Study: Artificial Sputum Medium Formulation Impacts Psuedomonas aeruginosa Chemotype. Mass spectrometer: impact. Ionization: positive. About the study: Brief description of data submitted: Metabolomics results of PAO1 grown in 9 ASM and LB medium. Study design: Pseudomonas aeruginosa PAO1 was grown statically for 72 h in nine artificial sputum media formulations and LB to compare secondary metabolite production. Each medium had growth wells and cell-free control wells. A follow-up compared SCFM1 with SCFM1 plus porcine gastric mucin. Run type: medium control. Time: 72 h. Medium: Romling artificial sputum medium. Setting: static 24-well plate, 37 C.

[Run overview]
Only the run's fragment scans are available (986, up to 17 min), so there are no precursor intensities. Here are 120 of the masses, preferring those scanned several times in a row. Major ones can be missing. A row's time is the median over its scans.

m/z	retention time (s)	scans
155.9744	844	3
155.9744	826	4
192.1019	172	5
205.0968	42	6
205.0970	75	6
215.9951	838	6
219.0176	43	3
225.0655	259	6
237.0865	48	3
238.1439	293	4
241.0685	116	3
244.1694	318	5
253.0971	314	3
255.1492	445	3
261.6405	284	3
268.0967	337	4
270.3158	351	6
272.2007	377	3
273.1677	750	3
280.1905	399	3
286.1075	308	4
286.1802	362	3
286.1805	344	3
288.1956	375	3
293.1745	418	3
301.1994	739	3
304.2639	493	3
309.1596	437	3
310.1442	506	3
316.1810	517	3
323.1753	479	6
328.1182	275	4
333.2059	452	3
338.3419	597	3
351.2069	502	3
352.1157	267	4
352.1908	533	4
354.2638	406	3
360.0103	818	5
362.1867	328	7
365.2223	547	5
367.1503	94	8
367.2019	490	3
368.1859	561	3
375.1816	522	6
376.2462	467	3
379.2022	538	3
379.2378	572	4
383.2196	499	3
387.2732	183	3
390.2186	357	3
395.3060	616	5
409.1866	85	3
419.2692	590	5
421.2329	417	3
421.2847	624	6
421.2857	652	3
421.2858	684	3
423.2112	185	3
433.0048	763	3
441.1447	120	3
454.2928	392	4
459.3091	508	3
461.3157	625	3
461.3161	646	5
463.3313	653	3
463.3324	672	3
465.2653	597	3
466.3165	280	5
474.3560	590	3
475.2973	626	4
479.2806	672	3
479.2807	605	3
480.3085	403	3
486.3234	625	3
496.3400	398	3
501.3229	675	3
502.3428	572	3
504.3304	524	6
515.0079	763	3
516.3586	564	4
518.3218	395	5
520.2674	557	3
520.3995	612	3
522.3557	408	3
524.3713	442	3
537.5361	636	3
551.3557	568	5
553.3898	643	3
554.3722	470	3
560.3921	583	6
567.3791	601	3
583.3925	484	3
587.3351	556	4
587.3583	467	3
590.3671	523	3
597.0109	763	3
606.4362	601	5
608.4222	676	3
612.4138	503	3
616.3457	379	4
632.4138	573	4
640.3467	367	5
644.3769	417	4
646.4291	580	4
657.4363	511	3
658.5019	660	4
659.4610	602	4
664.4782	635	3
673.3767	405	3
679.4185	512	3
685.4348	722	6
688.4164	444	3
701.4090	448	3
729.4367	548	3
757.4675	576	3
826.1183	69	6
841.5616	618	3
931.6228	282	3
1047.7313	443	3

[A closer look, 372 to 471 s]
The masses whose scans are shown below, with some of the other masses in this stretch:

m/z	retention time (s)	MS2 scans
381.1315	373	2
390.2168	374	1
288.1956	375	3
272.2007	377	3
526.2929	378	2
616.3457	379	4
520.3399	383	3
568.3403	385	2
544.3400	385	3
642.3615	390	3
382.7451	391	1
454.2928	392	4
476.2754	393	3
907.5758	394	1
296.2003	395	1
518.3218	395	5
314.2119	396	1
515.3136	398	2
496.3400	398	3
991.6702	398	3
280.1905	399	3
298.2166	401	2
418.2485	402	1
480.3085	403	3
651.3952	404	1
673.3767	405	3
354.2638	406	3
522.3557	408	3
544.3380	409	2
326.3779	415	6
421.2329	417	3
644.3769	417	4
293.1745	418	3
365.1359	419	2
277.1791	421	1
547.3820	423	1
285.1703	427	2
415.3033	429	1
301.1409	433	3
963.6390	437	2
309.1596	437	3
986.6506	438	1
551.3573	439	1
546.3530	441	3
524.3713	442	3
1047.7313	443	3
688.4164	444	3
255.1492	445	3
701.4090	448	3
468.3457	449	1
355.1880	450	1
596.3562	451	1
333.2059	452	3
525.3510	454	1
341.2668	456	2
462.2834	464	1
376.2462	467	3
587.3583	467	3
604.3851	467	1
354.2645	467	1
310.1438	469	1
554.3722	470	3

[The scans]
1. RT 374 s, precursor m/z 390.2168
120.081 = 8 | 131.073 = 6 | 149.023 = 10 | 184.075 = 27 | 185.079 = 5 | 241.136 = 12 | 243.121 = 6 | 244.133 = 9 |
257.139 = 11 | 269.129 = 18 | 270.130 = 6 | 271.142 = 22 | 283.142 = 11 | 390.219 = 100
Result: Fragments with one fitting formula: 120.081 C8H10N+. Possible markers: 120.081 (phenylalanine immonium).

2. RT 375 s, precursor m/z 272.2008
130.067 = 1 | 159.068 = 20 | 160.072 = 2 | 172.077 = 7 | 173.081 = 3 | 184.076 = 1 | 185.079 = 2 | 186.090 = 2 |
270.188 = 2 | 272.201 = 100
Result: Tentatively 2-Nonylquinolin-4(1h)-One, CCCCCCCCCc1cc(=O)c2ccccc2[nH]1 (C18H25NO, [M+H]+). This scan alone may not settle the call.
Peaks: 159.068 C10H9NO+•; 172.077 C11H10NO+ (loss of C7H16); 272.201 C18H26NO+ precursor
Structure candidates for C18H25NO [M+H]+, most likely first: 2-Nonylquinolin-4(1h)-One, CCCCCCCCCc1cc(=O)c2ccccc2[nH]1 0.57; none of these 0.43

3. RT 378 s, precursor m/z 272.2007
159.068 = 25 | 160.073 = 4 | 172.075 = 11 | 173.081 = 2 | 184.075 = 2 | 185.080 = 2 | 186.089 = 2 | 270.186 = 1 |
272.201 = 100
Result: Tentatively 2-Nonylquinolin-4(1h)-One, CCCCCCCCCc1cc(=O)c2ccccc2[nH]1 (C18H25NO, [M+H]+). Class: Quinolines and derivatives.
Peaks: 159.068 C10H9NO+•; 172.075 C11H10NO+ (loss of C7H16); 272.201 C18H26NO+ precursor
Structure candidates for C18H25NO [M+H]+, most likely first: 2-Nonylquinolin-4(1h)-One, CCCCCCCCCc1cc(=O)c2ccccc2[nH]1 0.65; 3-methyl-2-octyl-1H-quinolin-4-one, CCCCCCCCc1[nH]c2ccccc2c(=O)c1C 0.04; none of these 0.31

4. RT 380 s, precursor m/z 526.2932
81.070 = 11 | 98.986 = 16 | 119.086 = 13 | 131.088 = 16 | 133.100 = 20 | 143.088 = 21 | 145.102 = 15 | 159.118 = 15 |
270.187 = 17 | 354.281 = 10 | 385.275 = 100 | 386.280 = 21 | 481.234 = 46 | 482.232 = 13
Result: Ion formula probably C27H45NO7P+. Class: Glycerophospholipids.
Peaks: 81.070 C6H9+; 119.086 C9H11+; 145.102 C11H13+; 159.118 C12H15+; 270.187 C18H24NO+; 354.281 C24H36NO+ (loss of C3H9O6P); 385.275 C25H37O3+ (loss of C2H8NO4P); 482.232 C24H37NO7P+ (loss of C3H8)

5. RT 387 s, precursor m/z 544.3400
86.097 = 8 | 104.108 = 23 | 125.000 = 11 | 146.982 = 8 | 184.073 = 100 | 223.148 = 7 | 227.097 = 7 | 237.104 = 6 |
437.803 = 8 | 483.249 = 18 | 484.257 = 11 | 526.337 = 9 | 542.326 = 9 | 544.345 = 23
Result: C28H51NO7P+; most likely C28H50NO7P as [M+H]+. No structure assigned. Class: Glycerophospholipids.
Peaks: 86.097 C5H12N+; 104.108 C5H14NO+; 125.000 C2H6O4P+; 223.148 C17H19+; 544.345 C28H51NO7P+ precursor

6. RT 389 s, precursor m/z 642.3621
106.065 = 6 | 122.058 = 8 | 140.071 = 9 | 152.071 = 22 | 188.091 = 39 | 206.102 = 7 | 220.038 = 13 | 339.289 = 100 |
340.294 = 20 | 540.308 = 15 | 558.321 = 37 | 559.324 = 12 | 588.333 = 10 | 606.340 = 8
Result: Precursor loses 3 H2O to 588.333. Fragments with one fitting formula: 152.071 C8H10NO2+, 140.071 C7H10NO2+, 106.065 C7H8N+.

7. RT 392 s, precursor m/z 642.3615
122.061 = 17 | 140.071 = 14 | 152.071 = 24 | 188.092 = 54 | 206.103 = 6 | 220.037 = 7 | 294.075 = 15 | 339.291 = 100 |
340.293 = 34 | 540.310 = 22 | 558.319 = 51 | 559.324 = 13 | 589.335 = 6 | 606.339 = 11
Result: Fragments with one fitting formula: 140.071 C7H10NO2+, 122.061 C7H8NO+.

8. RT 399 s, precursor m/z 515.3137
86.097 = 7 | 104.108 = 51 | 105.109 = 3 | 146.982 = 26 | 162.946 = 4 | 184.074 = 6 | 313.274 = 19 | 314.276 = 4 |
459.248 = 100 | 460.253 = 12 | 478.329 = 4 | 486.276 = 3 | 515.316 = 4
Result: Fragments with one fitting formula: 104.108 C5H14NO+, 86.097 C5H12N+. Possible markers: 104.108 (choline).

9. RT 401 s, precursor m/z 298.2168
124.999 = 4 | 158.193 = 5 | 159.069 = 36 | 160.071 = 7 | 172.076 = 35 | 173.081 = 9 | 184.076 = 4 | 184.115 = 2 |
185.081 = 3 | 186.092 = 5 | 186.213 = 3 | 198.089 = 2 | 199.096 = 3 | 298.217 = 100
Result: C20H28NO+; most likely C20H27NO as [M+H]+. No structure assigned. Class: Quinolines and derivatives. This scan alone may not settle the call.
Peaks: 159.069 C10H9NO+•; 172.076 C11H10NO+ (loss of C9H18); 184.076 C12H10NO+ (loss of C8H18); 186.092 C12H12NO+ (loss of C8H16); 298.217 C20H28NO+ precursor
Structure candidates for C20H27NO [M+H]+, most likely first: 2-undec-3-enyl-1H-quinolin-4-one, CCCCCCCC=CCCc1cc(=O)c2ccccc2[nH]1 0.18; 3-ethyl-2-non-2-enyl-1H-quinolin-4-one, CCCCCCC=CCc1[nH]c2ccccc2c(=O)c1CC 0.12; 3-ethyl-2-non-1-enyl-1H-quinolin-4-one, CCCCCCCC=Cc1[nH]c2ccccc2c(=O)c1CC 0.07; 2-[(Z)-undec-4-enyl]-1H-quinolin-4-one, CCCCCCC=CCCCc1cc(=O)c2ccccc2[nH]1 0.05; none of these 0.58

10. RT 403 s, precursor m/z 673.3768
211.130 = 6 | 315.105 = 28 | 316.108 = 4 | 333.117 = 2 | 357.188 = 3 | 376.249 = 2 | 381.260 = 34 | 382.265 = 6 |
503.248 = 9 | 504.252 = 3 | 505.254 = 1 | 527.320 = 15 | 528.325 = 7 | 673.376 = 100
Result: Composition C32H58NaO13+; not identified further. Class: Fatty Acyls.
Peaks: 211.130 C10H20NaO3+; 315.105 C12H20NaO8+; 333.117 C12H22NaO9+; 357.188 C16H30NaO7+; 503.248 C22H40NaO11+ (loss of C10H18O2); 527.320 C26H48NaO9+ (loss of C6H10O4); 673.376 C32H58NaO13+ precursor

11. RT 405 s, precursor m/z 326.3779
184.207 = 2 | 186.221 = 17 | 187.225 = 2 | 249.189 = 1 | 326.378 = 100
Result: Likely Didecyl-dimethylammonium, CCCCCCCCCC[N+](C)(C)CCCCCCCCCC or a close isomer (C22H48N, [M]+). Class: Organonitrogen compounds.
Peaks: 184.207 C12H26N+ (loss of C10H22); 186.221 C12H28N+ (loss of C10H20); 326.378 C22H48N+ precursor

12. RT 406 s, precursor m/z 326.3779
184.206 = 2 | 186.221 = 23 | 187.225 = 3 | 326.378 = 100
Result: Composition C22H48N+; not identified further. This scan alone may not settle the call.

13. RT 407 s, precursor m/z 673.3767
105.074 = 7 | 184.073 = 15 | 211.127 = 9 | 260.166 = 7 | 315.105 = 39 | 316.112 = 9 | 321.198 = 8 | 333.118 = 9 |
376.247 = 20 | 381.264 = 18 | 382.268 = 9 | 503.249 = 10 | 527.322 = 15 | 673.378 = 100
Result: Precursor loses C6H10O4 to 527.322.

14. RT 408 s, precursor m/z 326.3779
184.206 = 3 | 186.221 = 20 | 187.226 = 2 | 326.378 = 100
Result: Likely Didecyl-dimethylammonium, CCCCCCCCCC[N+](C)(C)CCCCCCCCCC or a close isomer (C22H48N, [M]+). Class: Organonitrogen compounds.
Peaks: 184.206 C12H26N+ (loss of C10H22); 186.221 C12H28N+ (loss of C10H20); 326.378 C22H48N+ precursor

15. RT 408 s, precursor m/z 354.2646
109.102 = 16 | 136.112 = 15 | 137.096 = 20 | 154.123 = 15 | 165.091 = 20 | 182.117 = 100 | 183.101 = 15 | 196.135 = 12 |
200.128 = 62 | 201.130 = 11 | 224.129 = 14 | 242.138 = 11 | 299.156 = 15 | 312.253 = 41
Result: Ion formula probably C20H36NO4+. This scan alone may not settle the call.
Peaks: 109.102 C8H13+; 136.112 C9H14N+; 137.096 C9H13O+; 154.123 C9H16NO+; 165.091 C10H13O2+ (loss of C10H23NO2); 182.117 C10H16NO2+ (loss of C10H20O2); 224.129 C12H18NO3+ (loss of C8H18O); 312.253 C18H34NO3+ (loss of C2H2O)

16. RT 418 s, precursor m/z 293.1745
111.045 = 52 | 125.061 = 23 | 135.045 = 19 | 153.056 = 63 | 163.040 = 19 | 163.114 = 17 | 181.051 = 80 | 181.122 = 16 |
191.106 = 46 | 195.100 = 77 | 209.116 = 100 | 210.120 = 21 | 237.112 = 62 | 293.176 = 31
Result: C17H25O4+; most likely C17H24O4 as [M+H]+. No structure assigned.
Peaks: 111.045 C6H7O2+ (loss of C11H18O2); 135.045 C8H7O2+ (loss of C9H18O2); 153.056 C8H9O3+ (loss of C9H16O); 163.040 C9H7O3+ (loss of C8H18O); 181.051 C9H9O4+ (loss of C8H16); 181.122 C11H17O2+ (loss of C6H8O2); 237.112 C13H17O4+ (loss of C4H8); 293.176 C17H25O4+ precursor

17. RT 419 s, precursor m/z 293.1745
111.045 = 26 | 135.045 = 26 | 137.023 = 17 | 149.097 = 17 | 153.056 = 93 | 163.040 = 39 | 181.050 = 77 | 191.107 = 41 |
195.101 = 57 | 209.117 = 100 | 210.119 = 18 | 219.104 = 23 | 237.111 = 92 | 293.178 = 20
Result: C17H25O4+; most likely C17H24O4 as [M+H]+. No structure assigned.
Peaks: 111.045 C6H7O2+ (loss of C11H18O2); 135.045 C8H7O2+ (loss of C9H18O2); 137.023 C7H5O3+ (loss of C10H20O); 149.097 C10H13O+ (loss of C7H12O3); 153.056 C8H9O3+ (loss of C9H16O); 163.040 C9H7O3+ (loss of C8H18O); 181.050 C9H9O4+ (loss of C8H16); 191.107 C12H15O2+ (loss of C5H10O2); 209.117 C12H17O3+ (loss of C5H8O); 293.178 C17H25O4+ precursor

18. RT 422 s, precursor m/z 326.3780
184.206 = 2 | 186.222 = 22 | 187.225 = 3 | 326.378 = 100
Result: Likely Didecyl-dimethylammonium, CCCCCCCCCC[N+](C)(C)CCCCCCCCCC or a close isomer (C22H48N, [M]+). Class: Organonitrogen compounds.
Peaks: 184.206 C12H26N+ (loss of C10H22); 186.222 C12H28N+ (loss of C10H20); 326.378 C22H48N+ precursor

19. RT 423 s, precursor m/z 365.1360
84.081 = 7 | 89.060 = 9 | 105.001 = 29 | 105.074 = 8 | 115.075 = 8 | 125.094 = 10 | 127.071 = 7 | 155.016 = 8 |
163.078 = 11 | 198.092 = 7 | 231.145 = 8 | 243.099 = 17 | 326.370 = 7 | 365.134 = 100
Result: Fragments with one fitting formula: 89.060 C4H9O2+, 84.081 C5H10N+. Possible markers: 89.060 (polyethylene glycol unit), 84.081 (lysine or pipecolate immonium).

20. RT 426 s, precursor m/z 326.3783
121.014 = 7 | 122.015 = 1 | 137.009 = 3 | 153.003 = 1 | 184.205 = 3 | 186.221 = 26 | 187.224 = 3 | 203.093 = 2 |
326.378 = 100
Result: Likely Didecyl-dimethylammonium, CCCCCCCCCC[N+](C)(C)CCCCCCCCCC or a close isomer (C22H48N, [M]+). Class: Organonitrogen compounds. This scan alone may not settle the call.
Peaks: 186.221 C12H28N+ (loss of C10H20); 326.378 C22H48N+ precursor
Structure candidates for C22H48N [M]+, most likely first: Didecyl-dimethylammonium, CCCCCCCCCC[N+](C)(C)CCCCCCCCCC 0.27; none of these 0.73

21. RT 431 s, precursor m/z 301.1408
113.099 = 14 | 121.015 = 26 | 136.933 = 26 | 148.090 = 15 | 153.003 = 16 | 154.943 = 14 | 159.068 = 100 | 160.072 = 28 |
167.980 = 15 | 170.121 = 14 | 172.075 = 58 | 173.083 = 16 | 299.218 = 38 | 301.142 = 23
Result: Ion formula probably C14H17N6O2+.

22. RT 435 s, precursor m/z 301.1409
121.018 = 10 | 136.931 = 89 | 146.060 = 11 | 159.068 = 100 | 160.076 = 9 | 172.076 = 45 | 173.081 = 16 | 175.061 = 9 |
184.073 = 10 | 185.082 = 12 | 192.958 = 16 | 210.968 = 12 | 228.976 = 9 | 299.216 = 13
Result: Composition C16H22NaO4+; not identified further. This ion alone may not settle the call.

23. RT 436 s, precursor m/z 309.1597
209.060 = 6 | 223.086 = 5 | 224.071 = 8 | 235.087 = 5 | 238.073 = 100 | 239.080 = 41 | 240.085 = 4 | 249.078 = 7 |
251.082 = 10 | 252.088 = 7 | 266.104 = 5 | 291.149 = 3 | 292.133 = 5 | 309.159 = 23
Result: C19H21N2O2+; most likely C19H20N2O2 as [M+H]+. No structure assigned.

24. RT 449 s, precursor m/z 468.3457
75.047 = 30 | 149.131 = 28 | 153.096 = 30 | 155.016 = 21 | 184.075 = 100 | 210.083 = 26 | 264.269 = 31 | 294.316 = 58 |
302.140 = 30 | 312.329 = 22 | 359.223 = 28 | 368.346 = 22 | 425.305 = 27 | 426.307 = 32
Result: Ion formula probably C23H51NO6P+. This scan alone may not settle the call.

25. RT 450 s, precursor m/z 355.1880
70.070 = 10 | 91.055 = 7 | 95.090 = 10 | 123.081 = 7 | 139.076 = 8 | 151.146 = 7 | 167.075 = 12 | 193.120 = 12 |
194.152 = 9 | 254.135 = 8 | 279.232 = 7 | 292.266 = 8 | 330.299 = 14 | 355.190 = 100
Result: Ion formula probably C20H28NaO4+.

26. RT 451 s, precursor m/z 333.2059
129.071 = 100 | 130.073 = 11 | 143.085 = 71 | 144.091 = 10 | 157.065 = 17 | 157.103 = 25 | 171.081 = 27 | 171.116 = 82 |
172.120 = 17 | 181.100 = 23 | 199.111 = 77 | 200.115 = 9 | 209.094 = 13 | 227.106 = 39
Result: Fragments with one fitting formula: 143.085 C11H11+, 129.071 C10H9+.

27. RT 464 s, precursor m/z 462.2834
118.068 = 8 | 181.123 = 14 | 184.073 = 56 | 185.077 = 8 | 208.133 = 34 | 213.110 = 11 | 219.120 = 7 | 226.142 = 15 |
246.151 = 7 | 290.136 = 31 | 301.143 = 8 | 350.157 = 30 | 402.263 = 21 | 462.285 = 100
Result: Precursor loses C2H4O2 to 402.263.

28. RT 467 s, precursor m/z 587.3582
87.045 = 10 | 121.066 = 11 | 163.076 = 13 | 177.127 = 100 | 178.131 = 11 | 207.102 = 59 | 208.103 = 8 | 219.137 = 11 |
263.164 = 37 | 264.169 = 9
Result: Level 2: C34H50O8 | [M+H]+ | c1c(CCC(=O)OCCOCCOCCOC(=O)CCc2cc(C)c(O)c(C(C)(C)C)c2)cc(C)c(O)c1C(C)(C)C.
Peaks: 87.045 C4H7O2+; 121.066 C8H9O+; 163.076 C10H11O2+; 177.127 C12H17O+ from *Cc1cc(C)c(O)c(C(C)(C)C)c1; 207.102 C12H15O3+; 263.164 C16H23O3+ from *CCOC(=O)CCc1cc(C)c(O)c(C(C)(C)C)c1

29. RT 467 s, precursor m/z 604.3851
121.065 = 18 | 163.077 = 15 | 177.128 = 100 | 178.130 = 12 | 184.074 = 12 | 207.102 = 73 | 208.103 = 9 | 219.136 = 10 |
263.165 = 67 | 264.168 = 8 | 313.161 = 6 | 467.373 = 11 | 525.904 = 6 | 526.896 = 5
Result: Appears at about the same time as scan 28, and together they fit one molecule, C34H50O8, as [M+H]+ there and [M+NH4]+ here. [M+NH4]+ of C34H50O8, probably Cc1cc(CCC(=O)OCCOCCOCCOC(=O)CCc2cc(C)c(O)c(C(C)(C)C)c2)cc(C(C)(C)C)c1O. Class: Benzene and substituted derivatives.
Peaks: 121.065 C8H9O+; 177.128 C12H17O+ from *Cc1cc(C)c(O)c(C(C)(C)C)c1; 207.102 C12H15O3+; 263.165 C16H23O3+ from *CCOC(=O)CCc1cc(C)c(O)c(C(C)(C)C)c1; 313.161 C23H21O+; 467.373 C28H51O5+ (loss of C6H3NO3)
Structure candidates for C34H50O8 [M+NH4]+, most likely first: Cc1cc(CCC(=O)OCCOCCOCCOC(=O)CCc2cc(C)c(O)c(C(C)(C)C)c2)cc(C(C)(C)C)c1O 0.82; none of these 0.18

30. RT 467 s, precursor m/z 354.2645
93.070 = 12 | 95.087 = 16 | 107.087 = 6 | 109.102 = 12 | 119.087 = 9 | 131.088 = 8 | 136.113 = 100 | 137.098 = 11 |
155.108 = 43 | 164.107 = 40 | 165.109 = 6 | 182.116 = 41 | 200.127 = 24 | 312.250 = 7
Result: Fragments with one fitting formula: 136.113 C9H14N+, 119.087 C9H11+, 109.102 C8H13+, 93.070 C7H9+.

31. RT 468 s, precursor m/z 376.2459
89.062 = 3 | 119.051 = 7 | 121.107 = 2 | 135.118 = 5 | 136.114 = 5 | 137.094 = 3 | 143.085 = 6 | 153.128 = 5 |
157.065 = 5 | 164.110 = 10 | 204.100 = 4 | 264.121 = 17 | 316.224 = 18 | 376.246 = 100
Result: Ion formula probably C20H35NNaO4+.

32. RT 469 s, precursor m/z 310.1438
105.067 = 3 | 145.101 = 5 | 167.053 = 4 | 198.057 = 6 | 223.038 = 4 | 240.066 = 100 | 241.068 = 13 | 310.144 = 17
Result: C19H20NO3+; most likely C19H19NO3 as [M+H]+. No structure assigned.
Peaks: 145.101 C11H13+ (loss of C8H7NO3); 240.066 C14H10NO3+ (loss of C5H10); 310.144 C19H20NO3+ precursor

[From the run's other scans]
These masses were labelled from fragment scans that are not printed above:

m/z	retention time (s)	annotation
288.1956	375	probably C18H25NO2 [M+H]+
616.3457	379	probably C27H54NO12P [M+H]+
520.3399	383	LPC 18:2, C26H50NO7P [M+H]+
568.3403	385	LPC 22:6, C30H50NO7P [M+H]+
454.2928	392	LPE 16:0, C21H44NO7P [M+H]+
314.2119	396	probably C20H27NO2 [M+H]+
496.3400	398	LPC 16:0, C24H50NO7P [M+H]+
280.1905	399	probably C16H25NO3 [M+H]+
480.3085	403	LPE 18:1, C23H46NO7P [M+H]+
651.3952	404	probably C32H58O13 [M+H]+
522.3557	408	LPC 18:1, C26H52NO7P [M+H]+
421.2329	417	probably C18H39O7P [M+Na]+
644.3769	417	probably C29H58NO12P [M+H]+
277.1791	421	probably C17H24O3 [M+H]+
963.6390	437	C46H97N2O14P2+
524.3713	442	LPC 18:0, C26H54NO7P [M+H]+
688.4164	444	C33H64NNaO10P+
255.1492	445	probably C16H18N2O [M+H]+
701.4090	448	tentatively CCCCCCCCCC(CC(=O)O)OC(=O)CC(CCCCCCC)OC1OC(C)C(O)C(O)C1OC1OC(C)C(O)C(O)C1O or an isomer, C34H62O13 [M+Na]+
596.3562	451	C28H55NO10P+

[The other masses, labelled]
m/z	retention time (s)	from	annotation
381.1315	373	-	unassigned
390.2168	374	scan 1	unassigned
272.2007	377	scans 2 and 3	tentatively 2-Nonylquinolin-4(1h)-One, C18H25NO [M+H]+
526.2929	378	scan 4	tentatively C27H45NO7P+
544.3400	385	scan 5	probably C28H50NO7P [M+H]+
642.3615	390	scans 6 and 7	unassigned
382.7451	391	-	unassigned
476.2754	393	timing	probably [M+Na]+ of the molecule that gives 454.2928 (LPE 16:0)
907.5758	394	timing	probably [2M+H]+ of the molecule that gives 454.2928 (LPE 16:0)
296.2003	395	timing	probably [M+H-H2O]+ of the molecule that gives 314.2119 (C20H27NO2)
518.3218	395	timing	probably [M+Na]+ of the molecule that gives 496.3400 (LPC 16:0)
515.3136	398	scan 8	unassigned
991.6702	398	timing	probably [2M+H]+ of the molecule that gives 496.3400 (LPC 16:0)
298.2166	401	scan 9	probably C20H27NO [M+H]+
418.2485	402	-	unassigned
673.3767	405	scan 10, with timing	probably [M+Na]+ of the molecule that gives 651.3952 (C32H58O13)
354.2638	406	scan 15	tentatively C20H36NO4+
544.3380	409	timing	probably [M+Na]+ of the molecule that gives 522.3557 (LPC 18:1)
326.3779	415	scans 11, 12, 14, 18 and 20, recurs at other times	likely Didecyl-dimethylammonium or an isomer, C22H48N [M]+, usually a lab contaminant (perhaps background, or a peak's tail)
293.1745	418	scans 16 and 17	probably C17H24O4 [M+H]+
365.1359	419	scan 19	unassigned
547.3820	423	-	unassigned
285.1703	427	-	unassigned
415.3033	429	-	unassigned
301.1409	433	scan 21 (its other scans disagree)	tentatively C14H17N6O2+
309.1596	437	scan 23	probably C19H20N2O2 [M+H]+
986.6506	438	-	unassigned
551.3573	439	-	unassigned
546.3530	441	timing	probably [M+Na]+ of the molecule that gives 524.3713 (LPC 18:0)
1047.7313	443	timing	probably [2M+H]+ of the molecule that gives 524.3713 (LPC 18:0)
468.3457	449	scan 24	tentatively C23H51NO6P+
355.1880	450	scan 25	tentatively C20H28NaO4+
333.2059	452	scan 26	unassigned
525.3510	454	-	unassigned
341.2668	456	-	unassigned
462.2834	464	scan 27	unassigned
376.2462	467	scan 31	tentatively C20H35NNaO4+
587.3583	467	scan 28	putatively Cc1cc(CCC(=O)OCCOCCOCCOC(=O)CCc2cc(C)c(O)c(C(C)(C)C)c2)cc(C(C)(C)C)c1O, C34H50O8 [M+H]+, usually a lab contaminant
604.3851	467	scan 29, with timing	probably [M+NH4]+ of the molecule that gives 587.3583 (C34H50O8), usually a lab contaminant
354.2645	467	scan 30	unassigned
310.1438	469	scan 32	probably C19H19NO3 [M+H]+
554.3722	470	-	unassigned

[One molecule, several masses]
- At 392 s, 3 masses probably come from one molecule, LPE 16:0 (C21H44NO7P): 454.2928 [M+H]+, 476.2754 [M+Na]+ and 907.5758 [2M+H]+.
- At 396 s, 2 masses probably come from one molecule, C20H27NO2: 314.2119 [M+H]+ and 296.2003 [M+H-H2O]+.
- At 398 s, 3 masses probably come from one molecule, LPC 16:0 (C24H50NO7P): 496.3400 [M+H]+, 518.3218 [M+Na]+ and 991.6702 [2M+H]+.
- At 404 s, 2 masses probably come from one molecule, C32H58O13: 651.3952 [M+H]+ and 673.3767 [M+Na]+.
- At 408 s, 2 masses probably come from one molecule, LPC 18:1 (C26H52NO7P): 522.3557 [M+H]+ and 544.3380 [M+Na]+.
- At 442 s, 3 masses probably come from one molecule, LPC 18:0 (C26H54NO7P): 524.3713 [M+H]+, 546.3530 [M+Na]+ and 1047.7313 [2M+H]+.
- At 467 s, 2 masses probably come from one molecule, putatively Cc1cc(CCC(=O)OCCOCCOCCOC(=O)CCc2cc(C)c(O)c(C(C)(C)C)c2)cc(C(C)(C)C)c1O (C34H50O8), usually a lab contaminant: 587.3583 [M+H]+ and 604.3851 [M+NH4]+.